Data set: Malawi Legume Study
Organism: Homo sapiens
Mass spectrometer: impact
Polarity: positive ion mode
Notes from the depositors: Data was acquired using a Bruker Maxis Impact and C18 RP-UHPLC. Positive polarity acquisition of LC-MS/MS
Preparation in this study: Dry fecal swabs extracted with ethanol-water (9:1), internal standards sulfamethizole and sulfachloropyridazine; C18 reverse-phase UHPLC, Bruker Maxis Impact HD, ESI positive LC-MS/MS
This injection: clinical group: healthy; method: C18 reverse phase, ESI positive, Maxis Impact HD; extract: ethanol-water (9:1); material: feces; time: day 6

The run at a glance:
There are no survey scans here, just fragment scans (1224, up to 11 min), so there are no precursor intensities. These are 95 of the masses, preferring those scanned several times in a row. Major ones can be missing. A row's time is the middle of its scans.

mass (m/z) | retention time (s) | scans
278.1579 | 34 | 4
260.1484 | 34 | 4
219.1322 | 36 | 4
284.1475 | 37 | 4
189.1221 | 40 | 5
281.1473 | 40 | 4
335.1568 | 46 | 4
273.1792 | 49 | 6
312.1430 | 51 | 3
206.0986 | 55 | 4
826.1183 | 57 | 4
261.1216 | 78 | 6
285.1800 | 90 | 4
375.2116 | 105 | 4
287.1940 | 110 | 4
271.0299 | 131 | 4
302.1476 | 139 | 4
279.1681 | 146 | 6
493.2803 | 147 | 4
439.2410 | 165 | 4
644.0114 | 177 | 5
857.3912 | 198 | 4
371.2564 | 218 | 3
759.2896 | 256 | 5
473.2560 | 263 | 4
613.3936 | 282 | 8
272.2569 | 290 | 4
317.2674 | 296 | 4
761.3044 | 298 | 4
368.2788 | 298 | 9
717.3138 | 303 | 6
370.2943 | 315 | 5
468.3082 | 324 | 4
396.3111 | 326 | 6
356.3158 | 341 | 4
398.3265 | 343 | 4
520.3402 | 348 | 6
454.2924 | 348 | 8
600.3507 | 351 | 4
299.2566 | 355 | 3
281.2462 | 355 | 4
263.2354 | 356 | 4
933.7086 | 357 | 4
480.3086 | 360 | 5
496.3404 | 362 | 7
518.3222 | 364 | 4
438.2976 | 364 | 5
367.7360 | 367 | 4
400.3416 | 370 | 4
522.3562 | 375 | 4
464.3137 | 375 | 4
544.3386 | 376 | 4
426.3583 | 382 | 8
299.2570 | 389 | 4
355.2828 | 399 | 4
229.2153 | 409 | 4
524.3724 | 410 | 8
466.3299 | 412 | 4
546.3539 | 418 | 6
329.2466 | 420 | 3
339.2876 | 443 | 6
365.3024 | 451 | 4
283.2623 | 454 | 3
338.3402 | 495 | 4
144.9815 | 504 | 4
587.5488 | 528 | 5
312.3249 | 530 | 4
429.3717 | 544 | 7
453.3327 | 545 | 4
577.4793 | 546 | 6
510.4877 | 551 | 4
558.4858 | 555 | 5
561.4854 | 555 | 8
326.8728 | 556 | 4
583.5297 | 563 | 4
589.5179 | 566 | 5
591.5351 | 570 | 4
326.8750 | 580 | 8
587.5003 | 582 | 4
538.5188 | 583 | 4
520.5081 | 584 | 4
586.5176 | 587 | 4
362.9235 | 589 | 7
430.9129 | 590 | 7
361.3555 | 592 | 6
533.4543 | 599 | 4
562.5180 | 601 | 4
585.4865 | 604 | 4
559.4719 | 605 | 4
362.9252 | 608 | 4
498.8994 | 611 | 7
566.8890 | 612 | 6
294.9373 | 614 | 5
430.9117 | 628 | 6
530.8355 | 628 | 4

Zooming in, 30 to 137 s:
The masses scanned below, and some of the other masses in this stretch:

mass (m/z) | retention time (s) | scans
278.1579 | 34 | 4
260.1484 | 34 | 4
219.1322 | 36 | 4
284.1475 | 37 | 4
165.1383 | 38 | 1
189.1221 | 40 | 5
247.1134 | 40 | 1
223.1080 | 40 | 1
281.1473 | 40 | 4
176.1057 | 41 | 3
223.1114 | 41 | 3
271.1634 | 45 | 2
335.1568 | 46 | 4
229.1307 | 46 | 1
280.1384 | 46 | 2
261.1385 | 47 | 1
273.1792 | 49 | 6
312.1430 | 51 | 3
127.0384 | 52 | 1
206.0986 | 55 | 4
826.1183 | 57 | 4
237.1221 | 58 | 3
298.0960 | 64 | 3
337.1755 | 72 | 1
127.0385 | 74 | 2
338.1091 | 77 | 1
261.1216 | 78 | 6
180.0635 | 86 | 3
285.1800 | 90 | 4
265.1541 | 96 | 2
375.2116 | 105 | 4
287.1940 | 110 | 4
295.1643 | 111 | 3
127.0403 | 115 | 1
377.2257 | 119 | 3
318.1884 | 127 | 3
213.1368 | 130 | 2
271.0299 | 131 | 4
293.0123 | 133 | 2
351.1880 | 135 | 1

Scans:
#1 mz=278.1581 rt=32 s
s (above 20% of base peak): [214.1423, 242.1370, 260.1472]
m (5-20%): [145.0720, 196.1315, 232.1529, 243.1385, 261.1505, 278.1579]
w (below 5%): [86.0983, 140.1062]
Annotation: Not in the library, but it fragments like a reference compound (CC(C)CC(NC(C=O)C(O)C(O)C(O)CO)C(=O)O) offset by -15.9949 = -O. 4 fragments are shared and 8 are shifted. So [M+H]+ of C12H23NO6. The link is tentative.
Peaks: 278.1579 precursor; 260.1472 C12H22NO5+ (H2O lost); 242.1370 C12H20NO4+ (2 H2O lost); 232.1529 C11H22NO4+ (CH2O2 lost); 214.1423 C11H20NO3+ (CH2O2 + H2O lost); 196.1315 C11H18NO2+; 140.1062 C8H14NO+

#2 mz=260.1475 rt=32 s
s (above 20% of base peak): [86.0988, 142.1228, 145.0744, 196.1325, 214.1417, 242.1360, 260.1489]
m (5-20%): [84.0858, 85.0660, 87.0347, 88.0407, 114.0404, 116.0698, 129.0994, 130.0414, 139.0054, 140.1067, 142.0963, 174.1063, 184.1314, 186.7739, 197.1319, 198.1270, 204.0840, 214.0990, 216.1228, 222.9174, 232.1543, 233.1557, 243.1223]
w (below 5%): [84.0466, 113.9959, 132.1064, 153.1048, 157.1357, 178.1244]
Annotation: Appears at about the same time as scan 1, and the two masses fit one molecule, C12H23NO6, as [M+H]+ there and [M+H-H2O]+ here. That would make the ion C12H22NO5+.
Peaks: 260.1489 precursor; 243.1223 C12H19O5+ (NH3 lost); 242.1360 C12H20NO4+ (H2O lost); 232.1543 C11H22NO4+ (CO lost); 216.1228 C10H18NO4+ (C2H4O lost); 214.1417 C11H20NO3+ (CH2O2 lost); 204.0840 C8H14NO5+ (C4H8 lost); 196.1325 C11H18NO2+ (CH2O2 + H2O lost); 184.1314 C10H18NO2+ (C2H4O3 lost); 178.1244 C11H16NO+; 142.1228 C8H16NO+; 140.1067 C8H14NO+; 116.0698 C5H10NO2+; 88.0407 C3H6NO2+; 85.0660 C5H9O+

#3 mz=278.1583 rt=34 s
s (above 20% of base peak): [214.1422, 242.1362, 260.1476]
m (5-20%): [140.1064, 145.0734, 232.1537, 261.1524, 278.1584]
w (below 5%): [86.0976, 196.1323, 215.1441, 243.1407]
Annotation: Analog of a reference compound (CC(C)CC(NC(C=O)C(O)C(O)C(O)CO)C(=O)O); mass difference -15.9949, -O. 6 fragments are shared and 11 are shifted. That gives C12H23NO6 ([M+H]+). The link is tentative.
Peaks: 278.1584 precursor; 260.1476 C12H22NO5+ (H2O lost); 242.1362 C12H20NO4+ (2 H2O lost); 232.1537 C11H22NO4+ (CH2O2 lost); 214.1422 C11H20NO3+ (CH2O2 + H2O lost); 196.1323 C11H18NO2+; 140.1064 C8H14NO+; 86.0976 C5H12N+

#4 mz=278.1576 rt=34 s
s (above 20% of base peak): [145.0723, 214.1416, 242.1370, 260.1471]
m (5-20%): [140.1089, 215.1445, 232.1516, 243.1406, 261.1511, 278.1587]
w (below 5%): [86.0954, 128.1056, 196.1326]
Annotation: Likely formula C12H23NO6 ([M+H]+, ion C12H24NO6+). (p = 0.98).
Peaks: 278.1587 precursor; 260.1471 C12H22NO5+ (H2O lost); 242.1370 C12H20NO4+ (2 H2O lost); 232.1516 C11H22NO4+ (CH2O2 lost); 214.1416 C11H20NO3+ (CH2O2 + H2O lost); 128.1056 C7H14NO+

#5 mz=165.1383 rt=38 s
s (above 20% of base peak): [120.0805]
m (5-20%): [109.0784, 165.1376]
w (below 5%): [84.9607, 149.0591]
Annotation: Likely formula C10H16N2 ([M+H]+, ion C10H17N2+). (p = 0.97).
Peaks: 165.1376 precursor; 120.0805 C8H10N+ (C2H7N lost)

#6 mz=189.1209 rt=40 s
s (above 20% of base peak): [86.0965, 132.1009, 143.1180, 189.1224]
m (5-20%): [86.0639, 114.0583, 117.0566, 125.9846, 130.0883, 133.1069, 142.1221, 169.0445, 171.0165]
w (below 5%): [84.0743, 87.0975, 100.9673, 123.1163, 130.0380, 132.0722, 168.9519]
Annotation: Likely formula C8H16N2O3 ([M+H]+, ion C8H17N2O3+). (p = 0.91). Likely class: Carboxylic acids and derivatives.
Chance of each structure for C8H16N2O3 [M+H]+: Gly-Ile, CCC(C)C(NC(=O)CN)C(=O)O (15%); Gly-Leu, CC(C)CC(NC(=O)CN)C(=O)O (12%); something else (73%)
Peaks: 189.1224 precursor; 143.1180 C7H15N2O+ (CH2O2 lost); 132.1009 C6H14NO2+ (C2H3NO lost); 86.0965 C5H12N+

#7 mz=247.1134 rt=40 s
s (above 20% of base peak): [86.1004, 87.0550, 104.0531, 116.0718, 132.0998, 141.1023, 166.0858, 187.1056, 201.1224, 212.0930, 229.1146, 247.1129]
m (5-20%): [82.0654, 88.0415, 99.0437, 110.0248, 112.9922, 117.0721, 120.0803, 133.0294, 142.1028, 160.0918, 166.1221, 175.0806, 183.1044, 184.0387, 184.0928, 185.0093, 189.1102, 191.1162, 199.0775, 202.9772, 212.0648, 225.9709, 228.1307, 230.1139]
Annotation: Small ions: 116.0718 C5H10NO2+, 87.0550 C3H7N2O+.

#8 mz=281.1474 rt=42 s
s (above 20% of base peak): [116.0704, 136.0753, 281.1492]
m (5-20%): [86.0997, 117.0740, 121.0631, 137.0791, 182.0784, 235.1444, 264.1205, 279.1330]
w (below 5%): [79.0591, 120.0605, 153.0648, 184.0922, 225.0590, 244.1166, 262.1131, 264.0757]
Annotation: Ion formula C14H21N2O4+; adduct and structure open. (p = 0.98).
Peaks: 281.1492 precursor; 264.1205 C14H18NO4+ (NH3 lost); 235.1444 C13H19N2O2+ (CH2O2 lost); 136.0753 C8H10NO+; 121.0631 C8H9O+; 116.0704 C5H10NO2+

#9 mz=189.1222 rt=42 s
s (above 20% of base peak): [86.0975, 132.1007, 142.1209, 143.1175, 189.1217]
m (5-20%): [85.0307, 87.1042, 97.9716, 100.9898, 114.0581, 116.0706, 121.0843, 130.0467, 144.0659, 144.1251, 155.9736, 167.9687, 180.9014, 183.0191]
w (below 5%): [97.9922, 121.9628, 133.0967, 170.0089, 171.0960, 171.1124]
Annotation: Likely formula C8H16N2O3 ([M+H]+, ion C8H17N2O3+). (p = 0.94).
Chance of each structure for C8H16N2O3 [M+H]+: Gly-Ile, CCC(C)C(NC(=O)CN)C(=O)O (17%); something else (83%)
Peaks: 189.1217 precursor; 171.1124 C8H15N2O2+ (H2O lost); 144.0659 C6H10NO3+ (C2H7N lost); 143.1175 C7H15N2O+ (CH2O2 lost); 133.0967 C5H13N2O2+ (C3H4O lost); 132.1007 C6H14NO2+ (C2H3NO lost); 121.0843 C5H13O3+ (C3H4N2 lost); 116.0706 C5H10NO2+ (C3H7NO lost); 86.0975 C5H12N+

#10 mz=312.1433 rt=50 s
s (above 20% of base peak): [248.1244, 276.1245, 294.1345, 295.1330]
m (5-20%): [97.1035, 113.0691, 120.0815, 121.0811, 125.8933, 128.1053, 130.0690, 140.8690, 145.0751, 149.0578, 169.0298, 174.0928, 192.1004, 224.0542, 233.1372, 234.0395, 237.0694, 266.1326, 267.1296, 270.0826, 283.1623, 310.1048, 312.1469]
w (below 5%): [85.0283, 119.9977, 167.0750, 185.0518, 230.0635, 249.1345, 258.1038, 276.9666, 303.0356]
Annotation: Likely formula C15H21NO6 ([M+H]+, ion C15H22NO6+). (p = 0.92).
Chance of each structure for C15H21NO6 [M+H]+: CC1OC(O)(CNC(Cc2ccccc2)C(=O)O)C(O)C1O (in silico) (14%); CC1OC(O)C(NC(Cc2ccccc2)C(=O)O)C(O)C1O (in silico) (3%); something else (83%)
Peaks: 312.1469 precursor; 294.1345 C15H20NO5+ (H2O lost); 276.1245 C15H18NO4+ (2 H2O lost); 230.0635 C9H12NO6+ (C6H10 lost); 224.0542 C10H10NO5+ (C5H12O lost); 192.1004 C11H14NO2+; 174.0928 C11H12NO+; 149.0578 C9H9O2+; 128.1053 C7H14NO+; 120.0815 C8H10N+; 85.0283 C4H5O2+

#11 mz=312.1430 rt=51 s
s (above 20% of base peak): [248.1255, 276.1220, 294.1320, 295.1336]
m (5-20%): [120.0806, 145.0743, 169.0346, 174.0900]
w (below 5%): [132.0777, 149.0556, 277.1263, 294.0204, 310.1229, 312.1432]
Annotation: Likely formula C15H21NO6 ([M+H]+, ion C15H22NO6+). (p = 0.97).
Chance of each structure for C15H21NO6 [M+H]+: CC1OC(O)(CNC(Cc2ccccc2)C(=O)O)C(O)C1O (in silico) (14%); CC1OC(O)C(NC(Cc2ccccc2)C(=O)O)C(O)C1O (in silico) (3%); something else (83%)
Peaks: 312.1432 precursor; 294.1320 C15H20NO5+ (H2O lost); 276.1220 C15H18NO4+ (2 H2O lost); 174.0900 C11H12NO+; 120.0806 C8H10N+

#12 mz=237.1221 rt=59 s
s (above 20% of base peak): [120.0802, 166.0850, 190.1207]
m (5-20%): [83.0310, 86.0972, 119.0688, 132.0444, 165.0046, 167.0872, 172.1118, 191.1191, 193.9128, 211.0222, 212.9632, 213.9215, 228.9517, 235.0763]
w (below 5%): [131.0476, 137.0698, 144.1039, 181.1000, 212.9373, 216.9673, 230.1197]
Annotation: Likely formula C12H16N2O3 ([M+H]+, ion C12H17N2O3+). (p = 0.93). Likely class: Carboxylic acids and derivatives.
Chance of each structure for C12H16N2O3 [M+H]+: Ala-phe, CC(N)C(=O)NC(Cc1ccccc1)C(=O)O (44%); beta-Ala-Phe, NCCC(=O)NC(Cc1ccccc1)C(=O)O (15%); something else (41%)
Peaks: 191.1191 C11H15N2O+ (CH2O2 lost); 166.0850 C9H12NO2+ (C3H5NO lost); 132.0444 C8H6NO+; 131.0476 C9H7O+; 120.0802 C8H10N+; 119.0688 C5H11O3+; 86.0972 C5H12N+

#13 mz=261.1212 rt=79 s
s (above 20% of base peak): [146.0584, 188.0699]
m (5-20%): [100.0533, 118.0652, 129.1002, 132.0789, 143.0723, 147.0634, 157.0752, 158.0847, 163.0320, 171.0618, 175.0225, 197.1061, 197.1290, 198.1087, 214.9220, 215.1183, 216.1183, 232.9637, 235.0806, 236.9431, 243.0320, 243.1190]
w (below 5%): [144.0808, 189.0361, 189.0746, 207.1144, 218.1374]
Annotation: Likely formula C14H16N2O3 ([M+H]+, ion C14H17N2O3+). (p = 0.78).
Chance of each structure for C14H16N2O3 [M+H]+: 3-(1H-indol-3-yl)-2-(2-oxopropylamino)propanoic acid, CC(=O)CNC(Cc1c[nH]c2ccccc12)C(=O)O (23%); something else (77%)
Peaks: 215.1183 C13H15N2O+ (CH2O2 lost); 207.1144 C11H15N2O2+ (C3H2O lost); 197.1061 C13H13N2+ (CH2O2 + H2O lost); 188.0699 C11H10NO2+ (C3H7NO lost); 157.0752 C10H9N2+; 146.0584 C9H8NO+; 144.0808 C10H10N+; 132.0789 C9H10N+; 129.1002 C6H13N2O+; 118.0652 C8H8N+

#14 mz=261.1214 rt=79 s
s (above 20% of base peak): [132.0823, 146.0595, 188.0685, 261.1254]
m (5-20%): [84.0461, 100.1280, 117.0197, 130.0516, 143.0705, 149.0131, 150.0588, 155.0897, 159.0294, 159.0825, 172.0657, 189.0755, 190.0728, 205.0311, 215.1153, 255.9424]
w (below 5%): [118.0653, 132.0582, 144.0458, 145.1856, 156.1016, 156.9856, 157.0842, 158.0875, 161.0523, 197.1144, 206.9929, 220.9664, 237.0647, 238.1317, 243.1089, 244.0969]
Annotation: Ion formula C14H17N2O3+; adduct and structure open. (p = 0.98).
Peaks: 261.1254 precursor; 244.0969 C14H14NO3+ (NH3 lost); 215.1153 C13H15N2O+ (CH2O2 lost); 188.0685 C11H10NO2+ (C3H7NO lost); 157.0842 C8H13O3+; 146.0595 C9H8NO+; 143.0705 C7H11O3+; 132.0823 C9H10N+; 84.0461 C4H6NO+

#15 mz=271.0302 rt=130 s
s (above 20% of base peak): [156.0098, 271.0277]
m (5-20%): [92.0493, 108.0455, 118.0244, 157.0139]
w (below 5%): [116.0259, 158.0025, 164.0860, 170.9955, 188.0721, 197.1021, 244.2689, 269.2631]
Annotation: Tentative: sulfamethizole (C9H10N4O2S2, [M+H]+), Cc1nnc(NS(=O)(=O)c2ccc(N)cc2)s1, or a close isomer.
Peaks: 158.0025 C4H4N3O2S+; 108.0455 C6H6NO+; 92.0493 C6H6N+

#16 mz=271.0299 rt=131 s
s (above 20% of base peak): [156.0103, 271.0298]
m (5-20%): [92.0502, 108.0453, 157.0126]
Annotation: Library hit: sulfamethizole; C9H10N4O2S2; [M+H]+; Cc1nnc(NS(=O)(=O)c2ccc(N)cc2)s1.
Peaks: 271.0298 precursor; 156.0103 C6H6NO2S+ (*S(=O)(=O)c1ccc(N)cc1); 108.0453 C6H6NO+; 92.0502 C6H6N+ (*c1ccc(N)cc1)

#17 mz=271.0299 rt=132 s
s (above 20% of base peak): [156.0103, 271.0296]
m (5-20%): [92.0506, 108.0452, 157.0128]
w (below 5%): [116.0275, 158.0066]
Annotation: C9H10N4O2S2, seen as [M+H]+. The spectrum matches sulfamethizole, Cc1nnc(NS(=O)(=O)c2ccc(N)cc2)s1 (MSI level 2). A positional isomer or stereoisomer could give the same spectrum.
Peaks: 271.0296 precursor; 156.0103 C6H6NO2S+ (*S(=O)(=O)c1ccc(N)cc1); 116.0275 C3H6N3S+; 108.0452 C6H6NO+; 92.0506 C6H6N+ (*c1ccc(N)cc1)

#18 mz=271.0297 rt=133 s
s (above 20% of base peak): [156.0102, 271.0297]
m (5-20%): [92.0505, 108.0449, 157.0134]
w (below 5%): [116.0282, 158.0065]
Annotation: Level 2: sulfamethizole | C9H10N4O2S2 | [M+H]+ | Cc1nnc(NS(=O)(=O)c2ccc(N)cc2)s1 Stereochemistry is not determined.
Peaks: 271.0297 precursor; 156.0102 C6H6NO2S+ (*S(=O)(=O)c1ccc(N)cc1); 116.0282 C3H6N3S+; 108.0449 C6H6NO+; 92.0505 C6H6N+ (*c1ccc(N)cc1)

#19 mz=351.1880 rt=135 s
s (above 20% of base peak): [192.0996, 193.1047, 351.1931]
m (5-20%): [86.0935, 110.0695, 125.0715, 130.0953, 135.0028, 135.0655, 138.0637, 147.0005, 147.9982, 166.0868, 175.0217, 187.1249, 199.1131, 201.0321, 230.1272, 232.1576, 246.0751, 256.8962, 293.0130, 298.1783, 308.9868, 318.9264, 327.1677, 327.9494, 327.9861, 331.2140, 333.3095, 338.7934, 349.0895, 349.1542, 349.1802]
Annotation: Likely formula C18H26N2O5 ([M+H]+, ion C18H27N2O5+). A better scan would help confirm this. (p = 0.75).
Peaks: 351.1931 precursor; 199.1131 C14H15O+; 192.0996 C11H14NO2+; 166.0868 C9H12NO2+; 135.0655 C5H11O4+; 135.0028 C2H3N2O5+; 125.0715 C6H9N2O+

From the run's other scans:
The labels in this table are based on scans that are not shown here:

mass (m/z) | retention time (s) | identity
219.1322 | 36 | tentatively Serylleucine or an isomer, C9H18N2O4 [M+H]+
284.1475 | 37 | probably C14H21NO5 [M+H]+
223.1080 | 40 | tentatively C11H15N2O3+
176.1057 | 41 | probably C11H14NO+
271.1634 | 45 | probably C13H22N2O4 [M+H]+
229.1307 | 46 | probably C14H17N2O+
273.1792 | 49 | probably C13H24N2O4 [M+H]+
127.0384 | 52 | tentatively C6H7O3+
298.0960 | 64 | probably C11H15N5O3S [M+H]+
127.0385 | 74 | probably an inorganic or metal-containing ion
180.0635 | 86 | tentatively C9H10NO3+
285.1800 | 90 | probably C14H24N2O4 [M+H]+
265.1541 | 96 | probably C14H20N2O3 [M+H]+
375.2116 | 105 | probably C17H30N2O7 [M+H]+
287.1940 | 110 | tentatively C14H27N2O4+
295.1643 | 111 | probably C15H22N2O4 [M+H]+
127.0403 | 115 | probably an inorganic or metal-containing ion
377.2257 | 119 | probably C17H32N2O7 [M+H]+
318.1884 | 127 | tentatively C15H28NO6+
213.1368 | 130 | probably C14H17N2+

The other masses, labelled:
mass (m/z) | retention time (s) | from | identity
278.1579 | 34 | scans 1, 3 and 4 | probably C12H23NO6 [M+H]+
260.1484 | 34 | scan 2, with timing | probably [M+H-H2O]+ of the molecule that gives 278.1579 (C12H23NO6)
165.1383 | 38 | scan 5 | probably C10H16N2 [M+H]+
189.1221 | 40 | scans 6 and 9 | probably C8H16N2O3 [M+H]+
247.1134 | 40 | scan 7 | not assigned
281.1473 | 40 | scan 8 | C14H21N2O4+
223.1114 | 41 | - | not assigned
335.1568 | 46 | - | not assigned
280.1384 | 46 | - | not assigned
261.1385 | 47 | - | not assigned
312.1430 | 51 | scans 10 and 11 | probably C15H21NO6 [M+H]+
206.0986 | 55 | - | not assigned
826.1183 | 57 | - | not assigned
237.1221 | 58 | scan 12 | probably C12H16N2O3 [M+H]+
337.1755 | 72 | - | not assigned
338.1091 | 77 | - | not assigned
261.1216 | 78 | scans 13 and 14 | probably C14H16N2O3 [M+H]+
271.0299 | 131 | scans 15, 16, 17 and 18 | putatively sulfamethizole, C9H10N4O2S2 [M+H]+, often an added standard
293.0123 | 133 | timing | probably [M+Na]+ of the molecule that gives 271.0299 (putatively sulfamethizole), often an added standard
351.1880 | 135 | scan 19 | probably C18H26N2O5 [M+H]+

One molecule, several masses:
- At 34 s, 2 masses probably come from one molecule, C12H23NO6: 278.1579 [M+H]+ and 260.1484 [M+H-H2O]+.
- At 131 s, 2 masses probably come from one molecule, putatively sulfamethizole (C9H10N4O2S2), often an added standard: 271.0299 [M+H]+ and 293.0123 [M+Na]+.